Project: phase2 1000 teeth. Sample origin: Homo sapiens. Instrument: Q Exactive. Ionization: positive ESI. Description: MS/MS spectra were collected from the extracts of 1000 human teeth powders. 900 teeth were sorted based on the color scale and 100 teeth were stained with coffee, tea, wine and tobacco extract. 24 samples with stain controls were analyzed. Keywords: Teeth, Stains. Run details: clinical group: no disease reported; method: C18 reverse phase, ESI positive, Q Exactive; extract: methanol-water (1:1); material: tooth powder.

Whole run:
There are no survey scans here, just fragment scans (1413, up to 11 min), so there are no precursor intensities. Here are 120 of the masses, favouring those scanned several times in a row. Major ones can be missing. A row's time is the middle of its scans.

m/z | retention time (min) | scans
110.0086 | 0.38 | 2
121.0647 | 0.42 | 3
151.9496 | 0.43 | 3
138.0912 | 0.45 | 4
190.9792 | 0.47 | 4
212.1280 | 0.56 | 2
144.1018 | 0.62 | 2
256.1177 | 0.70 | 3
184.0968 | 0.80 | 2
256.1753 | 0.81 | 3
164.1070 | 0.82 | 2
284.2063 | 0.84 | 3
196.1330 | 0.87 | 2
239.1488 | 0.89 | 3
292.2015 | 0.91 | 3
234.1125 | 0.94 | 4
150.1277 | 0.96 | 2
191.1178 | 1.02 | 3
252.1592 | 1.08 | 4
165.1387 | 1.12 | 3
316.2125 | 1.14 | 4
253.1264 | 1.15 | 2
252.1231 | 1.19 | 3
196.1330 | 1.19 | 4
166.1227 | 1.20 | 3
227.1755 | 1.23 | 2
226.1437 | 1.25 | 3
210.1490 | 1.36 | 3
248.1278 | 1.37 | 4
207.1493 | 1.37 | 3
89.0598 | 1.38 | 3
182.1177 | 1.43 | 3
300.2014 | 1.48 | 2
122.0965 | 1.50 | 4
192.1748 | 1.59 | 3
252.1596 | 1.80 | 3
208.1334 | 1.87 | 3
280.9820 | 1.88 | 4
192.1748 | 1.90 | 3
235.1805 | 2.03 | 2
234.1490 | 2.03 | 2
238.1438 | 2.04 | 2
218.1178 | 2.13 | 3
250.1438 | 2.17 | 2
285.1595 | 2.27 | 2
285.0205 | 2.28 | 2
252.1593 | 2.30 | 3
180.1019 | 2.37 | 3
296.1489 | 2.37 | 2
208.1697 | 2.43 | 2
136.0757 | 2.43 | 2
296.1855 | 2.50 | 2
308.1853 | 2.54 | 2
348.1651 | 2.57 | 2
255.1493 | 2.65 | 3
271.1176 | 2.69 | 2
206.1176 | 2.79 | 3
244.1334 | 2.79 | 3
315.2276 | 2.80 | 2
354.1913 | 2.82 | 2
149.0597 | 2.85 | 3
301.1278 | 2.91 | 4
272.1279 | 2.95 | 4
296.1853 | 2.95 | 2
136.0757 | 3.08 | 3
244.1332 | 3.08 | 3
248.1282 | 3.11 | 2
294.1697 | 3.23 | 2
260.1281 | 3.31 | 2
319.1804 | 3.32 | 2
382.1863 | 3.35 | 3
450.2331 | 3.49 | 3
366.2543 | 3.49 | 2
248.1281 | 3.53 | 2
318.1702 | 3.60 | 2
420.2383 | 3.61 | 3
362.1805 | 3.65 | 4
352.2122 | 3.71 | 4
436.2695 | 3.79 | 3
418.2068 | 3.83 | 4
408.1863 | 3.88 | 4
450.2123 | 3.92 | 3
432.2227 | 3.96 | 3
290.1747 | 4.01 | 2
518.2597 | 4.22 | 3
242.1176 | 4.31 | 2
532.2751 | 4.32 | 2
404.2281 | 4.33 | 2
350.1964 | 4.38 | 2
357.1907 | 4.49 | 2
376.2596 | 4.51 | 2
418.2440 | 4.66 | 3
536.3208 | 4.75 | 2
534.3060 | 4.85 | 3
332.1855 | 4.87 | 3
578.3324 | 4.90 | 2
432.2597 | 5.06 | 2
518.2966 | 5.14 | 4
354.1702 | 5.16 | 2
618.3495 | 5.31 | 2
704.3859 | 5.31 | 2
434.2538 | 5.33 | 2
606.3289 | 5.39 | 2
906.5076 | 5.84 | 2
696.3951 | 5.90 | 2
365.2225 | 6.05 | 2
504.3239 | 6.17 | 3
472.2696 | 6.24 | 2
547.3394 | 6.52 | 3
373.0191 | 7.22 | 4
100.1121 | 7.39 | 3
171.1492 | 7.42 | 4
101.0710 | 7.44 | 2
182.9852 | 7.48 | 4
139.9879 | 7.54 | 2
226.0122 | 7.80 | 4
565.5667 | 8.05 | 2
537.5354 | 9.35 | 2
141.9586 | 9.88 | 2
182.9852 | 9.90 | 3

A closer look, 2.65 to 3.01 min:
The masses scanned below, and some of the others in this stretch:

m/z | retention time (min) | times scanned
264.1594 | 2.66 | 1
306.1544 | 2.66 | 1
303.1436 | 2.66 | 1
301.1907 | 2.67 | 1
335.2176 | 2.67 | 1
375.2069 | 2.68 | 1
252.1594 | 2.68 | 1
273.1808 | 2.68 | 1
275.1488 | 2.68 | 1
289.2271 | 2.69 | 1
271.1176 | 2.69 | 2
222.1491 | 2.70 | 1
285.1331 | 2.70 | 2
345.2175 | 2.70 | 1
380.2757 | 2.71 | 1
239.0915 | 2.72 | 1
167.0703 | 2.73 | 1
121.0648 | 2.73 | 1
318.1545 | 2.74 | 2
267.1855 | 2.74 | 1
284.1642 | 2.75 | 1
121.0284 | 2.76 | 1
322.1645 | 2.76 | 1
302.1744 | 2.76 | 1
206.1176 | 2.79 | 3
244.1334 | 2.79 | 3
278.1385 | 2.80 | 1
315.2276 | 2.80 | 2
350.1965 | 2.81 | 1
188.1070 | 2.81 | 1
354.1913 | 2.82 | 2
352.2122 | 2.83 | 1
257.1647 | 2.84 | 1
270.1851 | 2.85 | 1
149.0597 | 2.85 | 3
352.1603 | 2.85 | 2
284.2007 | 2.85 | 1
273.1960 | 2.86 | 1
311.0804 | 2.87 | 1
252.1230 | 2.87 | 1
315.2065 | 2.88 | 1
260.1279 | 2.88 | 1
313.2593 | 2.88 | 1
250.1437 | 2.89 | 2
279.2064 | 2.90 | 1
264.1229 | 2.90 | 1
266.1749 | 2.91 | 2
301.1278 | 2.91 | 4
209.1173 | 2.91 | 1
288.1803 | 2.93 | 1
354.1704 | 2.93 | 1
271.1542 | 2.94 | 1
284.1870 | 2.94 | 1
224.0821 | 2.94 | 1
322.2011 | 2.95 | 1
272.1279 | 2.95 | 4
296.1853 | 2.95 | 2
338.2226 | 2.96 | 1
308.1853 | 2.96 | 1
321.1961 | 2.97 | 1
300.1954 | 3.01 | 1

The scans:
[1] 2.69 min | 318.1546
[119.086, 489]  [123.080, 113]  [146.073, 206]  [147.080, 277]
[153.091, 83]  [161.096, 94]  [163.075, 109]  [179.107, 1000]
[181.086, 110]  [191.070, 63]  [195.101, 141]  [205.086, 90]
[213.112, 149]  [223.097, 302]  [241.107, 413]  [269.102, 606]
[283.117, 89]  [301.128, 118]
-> Ion C14H24NO7+, likely [M+NH4]+ of C14H20O7; structure open. Estimated probability 1.00.

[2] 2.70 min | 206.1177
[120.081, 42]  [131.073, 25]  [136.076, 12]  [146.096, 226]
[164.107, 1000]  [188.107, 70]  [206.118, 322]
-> Peaks explained: 188.107 C12H14NO+, 164.107 C10H14NO+, 146.096 C10H12N+. Ion C12H16NO2+, likely [M+H]+ of C12H15NO2; structure open. Estimated probability 0.89.

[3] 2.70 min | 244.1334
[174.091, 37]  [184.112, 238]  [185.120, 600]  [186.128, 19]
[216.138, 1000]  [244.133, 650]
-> Fragments: 216.138 C14H18NO+, 184.112 C13H14N+. The ion is C15H18NO2+. Estimated probability 0.99.

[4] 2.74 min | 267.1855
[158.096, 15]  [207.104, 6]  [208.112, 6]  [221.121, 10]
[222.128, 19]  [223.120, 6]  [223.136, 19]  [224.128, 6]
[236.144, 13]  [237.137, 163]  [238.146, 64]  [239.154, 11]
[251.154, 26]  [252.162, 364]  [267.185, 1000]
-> Ion C18H23N2+, likely [M+H]+ of C18H22N2; structure open. Estimated probability 0.74.

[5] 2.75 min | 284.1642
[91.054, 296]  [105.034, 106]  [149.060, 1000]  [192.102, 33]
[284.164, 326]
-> The ion is C18H22NO2+. Estimated probability 0.99.

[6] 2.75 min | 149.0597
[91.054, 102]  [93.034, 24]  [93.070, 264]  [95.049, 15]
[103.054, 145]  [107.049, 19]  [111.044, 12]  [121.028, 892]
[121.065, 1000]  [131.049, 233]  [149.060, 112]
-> The ion is C9H9O2+. Estimated probability 1.00.

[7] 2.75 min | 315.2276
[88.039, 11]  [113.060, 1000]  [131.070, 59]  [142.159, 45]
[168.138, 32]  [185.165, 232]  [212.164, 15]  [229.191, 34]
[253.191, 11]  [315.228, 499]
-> Assigned ions: 185.165 C10H21N2O+, 142.159 C9H20N+, 131.070 C6H11O3+, 113.060 C6H9O2+. Ion C16H31N2O4+, likely [M+H]+ of C16H30N2O4; structure open. Estimated probability 0.95.

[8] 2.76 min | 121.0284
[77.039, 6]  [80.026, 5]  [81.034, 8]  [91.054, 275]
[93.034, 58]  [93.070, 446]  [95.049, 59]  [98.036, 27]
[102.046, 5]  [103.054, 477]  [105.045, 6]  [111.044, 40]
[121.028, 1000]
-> The ion is C7H5O2+.

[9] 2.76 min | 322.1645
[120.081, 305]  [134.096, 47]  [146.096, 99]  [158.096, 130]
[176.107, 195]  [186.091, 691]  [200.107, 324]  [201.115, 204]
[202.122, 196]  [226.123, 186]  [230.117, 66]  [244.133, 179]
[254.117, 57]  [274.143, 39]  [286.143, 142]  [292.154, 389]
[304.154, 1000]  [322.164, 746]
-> Ion C17H24NO5+, likely [M+H]+ of C17H23NO5; structure open. Estimated probability 0.90.

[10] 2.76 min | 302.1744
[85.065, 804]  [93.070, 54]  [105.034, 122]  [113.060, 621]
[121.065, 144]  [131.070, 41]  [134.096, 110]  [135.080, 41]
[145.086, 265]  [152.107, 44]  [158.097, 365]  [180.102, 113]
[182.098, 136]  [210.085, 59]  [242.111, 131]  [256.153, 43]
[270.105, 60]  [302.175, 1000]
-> Ion formula probably C18H24NO3+. Estimated probability 0.57.

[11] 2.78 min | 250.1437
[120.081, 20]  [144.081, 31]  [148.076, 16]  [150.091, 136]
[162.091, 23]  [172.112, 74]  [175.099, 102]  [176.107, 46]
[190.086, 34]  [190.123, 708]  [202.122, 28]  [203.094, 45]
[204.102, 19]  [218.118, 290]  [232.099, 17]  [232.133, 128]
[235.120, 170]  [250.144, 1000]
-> Fragment formulas: 218.118 C13H16NO2+, 190.123 C12H16NO+, 150.091 C9H12NO+. The ion is C14H20NO3+. Estimated probability 0.99.

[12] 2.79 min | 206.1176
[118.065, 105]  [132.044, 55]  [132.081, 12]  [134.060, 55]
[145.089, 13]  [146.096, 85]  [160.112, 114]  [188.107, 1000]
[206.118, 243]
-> Assigned ions: 188.107 C12H14NO+, 160.112 C11H14N+. Ion C12H16NO2+, likely [M+H]+ of C12H15NO2; structure open. Estimated probability 0.96.

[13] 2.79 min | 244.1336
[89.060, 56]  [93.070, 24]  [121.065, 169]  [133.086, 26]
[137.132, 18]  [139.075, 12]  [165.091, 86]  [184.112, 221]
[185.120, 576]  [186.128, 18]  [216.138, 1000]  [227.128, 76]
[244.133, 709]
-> Assigned ions: 216.138 C14H18NO+, 184.112 C13H14N+. The ion is C15H18NO2+. Estimated probability 0.99.

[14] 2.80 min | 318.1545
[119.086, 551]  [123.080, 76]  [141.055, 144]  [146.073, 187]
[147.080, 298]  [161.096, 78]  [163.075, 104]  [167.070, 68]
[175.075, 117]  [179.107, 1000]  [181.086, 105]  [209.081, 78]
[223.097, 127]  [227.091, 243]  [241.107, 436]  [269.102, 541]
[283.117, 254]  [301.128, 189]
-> Ion C14H24NO7+, likely [M+NH4]+ of C14H20O7; structure open. Estimated probability 0.99.

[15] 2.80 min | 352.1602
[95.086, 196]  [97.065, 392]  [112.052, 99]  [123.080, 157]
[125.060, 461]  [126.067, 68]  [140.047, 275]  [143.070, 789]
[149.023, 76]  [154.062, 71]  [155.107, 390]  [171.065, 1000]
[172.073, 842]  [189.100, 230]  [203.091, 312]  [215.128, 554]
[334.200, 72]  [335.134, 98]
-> The ion is C14H26NO9+. Estimated probability 0.93. Class: Carboxylic acids and derivatives. A better scan would help confirm this.

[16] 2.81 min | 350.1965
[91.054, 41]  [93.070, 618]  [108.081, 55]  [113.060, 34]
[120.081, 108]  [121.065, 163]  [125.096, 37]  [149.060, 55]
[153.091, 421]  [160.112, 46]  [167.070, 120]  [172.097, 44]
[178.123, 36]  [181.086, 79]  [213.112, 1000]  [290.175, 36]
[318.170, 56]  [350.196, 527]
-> Fragments: 213.112 C11H17O4+, 153.091 C9H13O2+, 121.065 C8H9O+, 93.070 C7H9+. Ion formula probably C19H28NO5+. Estimated probability 0.81.

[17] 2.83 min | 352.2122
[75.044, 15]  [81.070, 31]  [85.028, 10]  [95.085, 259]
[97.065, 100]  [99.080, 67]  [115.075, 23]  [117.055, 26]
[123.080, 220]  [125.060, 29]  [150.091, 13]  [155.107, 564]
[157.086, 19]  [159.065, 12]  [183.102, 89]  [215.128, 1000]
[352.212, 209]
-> Fragment formulas: 215.128 C11H19O4+, 155.107 C9H15O2+. Ion formula probably C19H30NO5+. Estimated probability 0.68.

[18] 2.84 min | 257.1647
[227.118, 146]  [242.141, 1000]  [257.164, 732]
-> Ion formula probably C16H21N2O+. A better scan would help confirm this. Estimated probability 0.89.

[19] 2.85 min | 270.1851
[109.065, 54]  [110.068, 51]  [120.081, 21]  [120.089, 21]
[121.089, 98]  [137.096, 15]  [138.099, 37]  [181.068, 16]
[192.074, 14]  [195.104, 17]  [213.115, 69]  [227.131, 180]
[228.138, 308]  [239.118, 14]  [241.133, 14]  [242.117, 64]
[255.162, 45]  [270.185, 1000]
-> Assigned product ions: 228.138 C15H18NO+, 137.096 C9H13O+, 120.081 C8H10N+, 109.065 C7H9O+. Ion C18H24NO+, likely [M+H]+ of C18H23NO; structure open. Estimated probability 0.92.

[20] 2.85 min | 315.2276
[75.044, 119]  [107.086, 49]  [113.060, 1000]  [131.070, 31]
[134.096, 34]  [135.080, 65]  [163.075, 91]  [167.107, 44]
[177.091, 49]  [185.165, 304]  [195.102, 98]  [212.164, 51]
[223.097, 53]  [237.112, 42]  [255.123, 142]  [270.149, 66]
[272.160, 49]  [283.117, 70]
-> Assigned product ions: 185.165 C10H21N2O+, 113.060 C6H9O2+, 75.044 C3H7O2+. Ion formula probably C16H31N2O4+. Estimated probability 0.57.

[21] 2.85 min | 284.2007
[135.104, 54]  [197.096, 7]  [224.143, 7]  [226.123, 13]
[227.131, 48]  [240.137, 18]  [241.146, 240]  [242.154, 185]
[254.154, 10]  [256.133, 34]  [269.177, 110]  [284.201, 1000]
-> Ion C19H26NO+, likely [M+H]+ of C19H25NO; structure open. Estimated probability 0.92.

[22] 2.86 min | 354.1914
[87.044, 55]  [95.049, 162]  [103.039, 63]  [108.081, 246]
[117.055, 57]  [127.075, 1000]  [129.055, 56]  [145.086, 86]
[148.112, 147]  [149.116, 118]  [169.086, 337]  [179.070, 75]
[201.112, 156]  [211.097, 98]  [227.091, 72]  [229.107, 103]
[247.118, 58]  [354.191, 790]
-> Fragments: 169.086 C9H13O3+, 127.075 C7H11O2+, 108.081 C7H10N+, 95.049 C6H7O+. Ion C18H28NO6+, likely [M+H]+ of C18H27NO6; structure open. Estimated probability 0.82.

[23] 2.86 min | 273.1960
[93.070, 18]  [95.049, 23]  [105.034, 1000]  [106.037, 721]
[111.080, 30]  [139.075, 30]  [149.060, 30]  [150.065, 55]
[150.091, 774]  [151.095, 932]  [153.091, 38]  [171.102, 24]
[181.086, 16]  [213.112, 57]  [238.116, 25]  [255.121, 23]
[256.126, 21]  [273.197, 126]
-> Ion C17H25N2O+, likely [M+H]+ of C17H24N2O; structure open. Estimated probability 0.81.

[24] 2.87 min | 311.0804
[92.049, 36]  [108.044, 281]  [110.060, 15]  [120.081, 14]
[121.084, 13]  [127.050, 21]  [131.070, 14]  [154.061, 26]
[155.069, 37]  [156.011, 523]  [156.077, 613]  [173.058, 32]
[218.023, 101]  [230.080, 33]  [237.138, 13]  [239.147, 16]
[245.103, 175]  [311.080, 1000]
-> Assigned product ions: 156.077 C6H10N3O2+, 156.011 C6H6NO2S+. [M+H]+ of Sulfadimethoxine (C12H14N4O4S); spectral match. COc1cc(NS(=O)(=O)c2ccc(N)cc2)nc(OC)n1

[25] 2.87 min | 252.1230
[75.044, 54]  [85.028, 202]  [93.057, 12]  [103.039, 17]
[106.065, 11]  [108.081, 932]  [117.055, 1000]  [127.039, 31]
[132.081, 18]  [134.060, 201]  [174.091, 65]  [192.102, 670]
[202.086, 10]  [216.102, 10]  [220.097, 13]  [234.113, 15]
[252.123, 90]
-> Peaks explained: 117.055 C5H9O3+, 108.081 C7H10N+. Ion C13H18NO4+, likely [M+H]+ of C13H17NO4; structure open. Estimated probability 0.99. Class: Benzene and substituted derivatives.
Chance of each structure for C13H17NO4 [M+H]+: COC(=O)C(C)(O)CC(=O)Nc1ccc(C)cc1 (in silico) 0.11; other 0.89

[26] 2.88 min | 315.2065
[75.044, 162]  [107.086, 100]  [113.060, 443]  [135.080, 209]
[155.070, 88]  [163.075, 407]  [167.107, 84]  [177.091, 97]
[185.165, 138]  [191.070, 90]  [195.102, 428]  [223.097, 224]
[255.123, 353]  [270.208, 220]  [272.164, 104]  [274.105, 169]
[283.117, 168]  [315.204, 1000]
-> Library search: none. No formula scored well. By mass alone: 135.080 C9H11O+, 113.060 C6H9O2+, 107.086 C8H11+, 75.044 C3H7O2+.

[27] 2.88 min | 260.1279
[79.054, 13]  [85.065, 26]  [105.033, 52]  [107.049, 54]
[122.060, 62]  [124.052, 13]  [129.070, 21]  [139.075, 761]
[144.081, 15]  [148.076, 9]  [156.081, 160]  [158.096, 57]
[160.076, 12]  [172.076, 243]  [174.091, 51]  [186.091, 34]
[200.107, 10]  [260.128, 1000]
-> Assigned product ions: 172.076 C11H10NO+, 156.081 C11H10N+, 139.075 C8H11O2+. The ion is C15H18NO3+. Estimated probability 0.98.

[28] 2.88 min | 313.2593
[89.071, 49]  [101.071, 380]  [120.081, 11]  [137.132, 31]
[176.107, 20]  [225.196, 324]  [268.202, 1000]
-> Peaks explained: 268.202 C14H26N3O2+, 225.196 C13H25N2O+, 101.071 C4H9N2O+. [M+H]+ of C16H32N4O2; best candidate, uncertain: CN(C)C(=O)NCC1(C)CC(NC(=O)N(C)C)CC(C)(C)C1. Estimated probability 0.60.
Chance of each structure for C16H32N4O2 [M+H]+: CN(C)C(=O)NCC1(C)CC(NC(=O)N(C)C)CC(C)(C)C1 0.60; other 0.40

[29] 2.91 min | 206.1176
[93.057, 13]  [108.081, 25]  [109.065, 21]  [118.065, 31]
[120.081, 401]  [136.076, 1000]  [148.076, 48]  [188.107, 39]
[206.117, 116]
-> Assigned ions: 148.076 C9H10NO+, 136.076 C8H10NO+, 120.081 C8H10N+. Ion C12H16NO2+, likely [M+H]+ of C12H15NO2; structure open. Estimated probability 0.92.

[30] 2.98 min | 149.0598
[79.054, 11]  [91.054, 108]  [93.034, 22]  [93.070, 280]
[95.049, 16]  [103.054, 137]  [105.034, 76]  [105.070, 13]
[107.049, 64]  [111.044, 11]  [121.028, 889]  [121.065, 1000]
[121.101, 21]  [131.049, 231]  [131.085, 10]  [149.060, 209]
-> The ion is C9H9O2+. Estimated probability 1.00.

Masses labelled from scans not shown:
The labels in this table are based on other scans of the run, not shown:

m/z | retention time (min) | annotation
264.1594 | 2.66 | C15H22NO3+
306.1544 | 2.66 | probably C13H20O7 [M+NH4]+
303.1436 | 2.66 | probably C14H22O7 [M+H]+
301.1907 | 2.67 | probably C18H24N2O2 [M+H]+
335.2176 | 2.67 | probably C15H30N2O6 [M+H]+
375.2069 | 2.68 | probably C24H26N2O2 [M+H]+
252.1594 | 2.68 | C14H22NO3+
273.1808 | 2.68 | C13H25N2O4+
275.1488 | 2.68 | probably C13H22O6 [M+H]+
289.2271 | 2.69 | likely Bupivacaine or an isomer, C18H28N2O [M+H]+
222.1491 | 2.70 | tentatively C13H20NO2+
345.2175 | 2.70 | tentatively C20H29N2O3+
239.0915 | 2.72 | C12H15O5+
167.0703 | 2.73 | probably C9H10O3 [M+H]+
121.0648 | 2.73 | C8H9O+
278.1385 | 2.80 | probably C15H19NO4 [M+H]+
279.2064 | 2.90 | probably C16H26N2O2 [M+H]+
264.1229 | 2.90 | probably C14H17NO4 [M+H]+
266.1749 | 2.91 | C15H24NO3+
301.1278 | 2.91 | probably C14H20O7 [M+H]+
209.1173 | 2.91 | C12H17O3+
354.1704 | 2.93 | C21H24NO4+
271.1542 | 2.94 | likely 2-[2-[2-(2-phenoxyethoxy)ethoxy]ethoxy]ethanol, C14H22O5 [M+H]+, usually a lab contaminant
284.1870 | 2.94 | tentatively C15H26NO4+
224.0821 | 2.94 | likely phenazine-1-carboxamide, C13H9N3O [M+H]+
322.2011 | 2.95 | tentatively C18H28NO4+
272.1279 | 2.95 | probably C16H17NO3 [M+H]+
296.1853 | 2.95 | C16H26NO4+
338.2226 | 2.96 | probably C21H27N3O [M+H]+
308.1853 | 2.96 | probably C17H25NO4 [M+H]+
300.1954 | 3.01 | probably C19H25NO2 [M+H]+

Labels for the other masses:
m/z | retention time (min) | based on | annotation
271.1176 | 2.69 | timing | probably [M+H-H2O]+ of the molecule that gives 306.1544 (C13H20O7)
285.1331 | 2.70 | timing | probably [M+H-H2O]+ of the molecule that gives 303.1436 (C14H22O7)
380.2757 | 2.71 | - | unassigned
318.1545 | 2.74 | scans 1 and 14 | probably C14H20O7 [M+NH4]+
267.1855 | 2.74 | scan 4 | probably C18H22N2 [M+H]+
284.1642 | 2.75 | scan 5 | C18H22NO2+
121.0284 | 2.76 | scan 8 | probably C7H5O2+
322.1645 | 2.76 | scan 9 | probably C17H23NO5 [M+H]+
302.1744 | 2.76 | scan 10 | tentatively C18H24NO3+
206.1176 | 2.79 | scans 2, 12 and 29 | probably C12H15NO2 [M+H]+
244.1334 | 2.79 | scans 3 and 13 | C15H18NO2+
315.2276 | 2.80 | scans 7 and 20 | probably C16H30N2O4 [M+H]+
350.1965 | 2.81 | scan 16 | tentatively C19H28NO5+
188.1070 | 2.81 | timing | probably [M+H-H2O]+ of the molecule that gives 206.1176 (C12H15NO2)
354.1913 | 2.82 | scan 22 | probably C18H27NO6 [M+H]+
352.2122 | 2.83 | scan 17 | tentatively C19H30NO5+
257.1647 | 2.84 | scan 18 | tentatively C16H21N2O+
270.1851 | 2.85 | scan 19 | probably C18H23NO [M+H]+
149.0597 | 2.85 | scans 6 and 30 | C9H9O2+
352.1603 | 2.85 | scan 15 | probably C14H26NO9+
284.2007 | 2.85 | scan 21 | probably C19H25NO [M+H]+
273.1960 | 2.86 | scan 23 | probably C17H24N2O [M+H]+
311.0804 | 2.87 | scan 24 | putatively Sulfadimethoxine, C12H14N4O4S [M+H]+, often an added standard
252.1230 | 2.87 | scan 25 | probably C13H17NO4 [M+H]+
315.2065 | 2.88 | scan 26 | unassigned
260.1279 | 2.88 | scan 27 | C15H18NO3+
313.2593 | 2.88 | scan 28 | tentatively CN(C)C(=O)NCC1(C)CC(NC(=O)N(C)C)CC(C)(C)C1, C16H32N4O2 [M+H]+
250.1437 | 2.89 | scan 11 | C14H20NO3+
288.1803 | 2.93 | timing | probably [M+NH4]+ of the molecule that gives 271.1542 (C14H22O5), usually a lab contaminant
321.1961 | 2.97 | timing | probably [M+H-NH3]+ of the molecule that gives 338.2226 (C21H27N3O)

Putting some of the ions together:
- At 2.66 min, 2 masses probably come from one molecule, C13H20O7: 306.1544 [M+NH4]+ and 271.1176 [M+H-H2O]+.
- At 2.66 min, 2 masses probably come from one molecule, C14H22O7: 303.1436 [M+H]+ and 285.1331 [M+H-H2O]+.
- At 2.79 min, 2 masses probably come from one molecule, C12H15NO2: 206.1176 [M+H]+ and 188.1070 [M+H-H2O]+.
- At 2.94 min, 2 masses probably come from one molecule, likely 2-[2-[2-(2-phenoxyethoxy)ethoxy]ethoxy]ethanol (C14H22O5), usually a lab contaminant: 271.1542 [M+H]+ and 288.1803 [M+NH4]+.
- At 2.96 min, 2 masses probably come from one molecule, C21H27N3O: 338.2226 [M+H]+ and 321.1961 [M+H-NH3]+.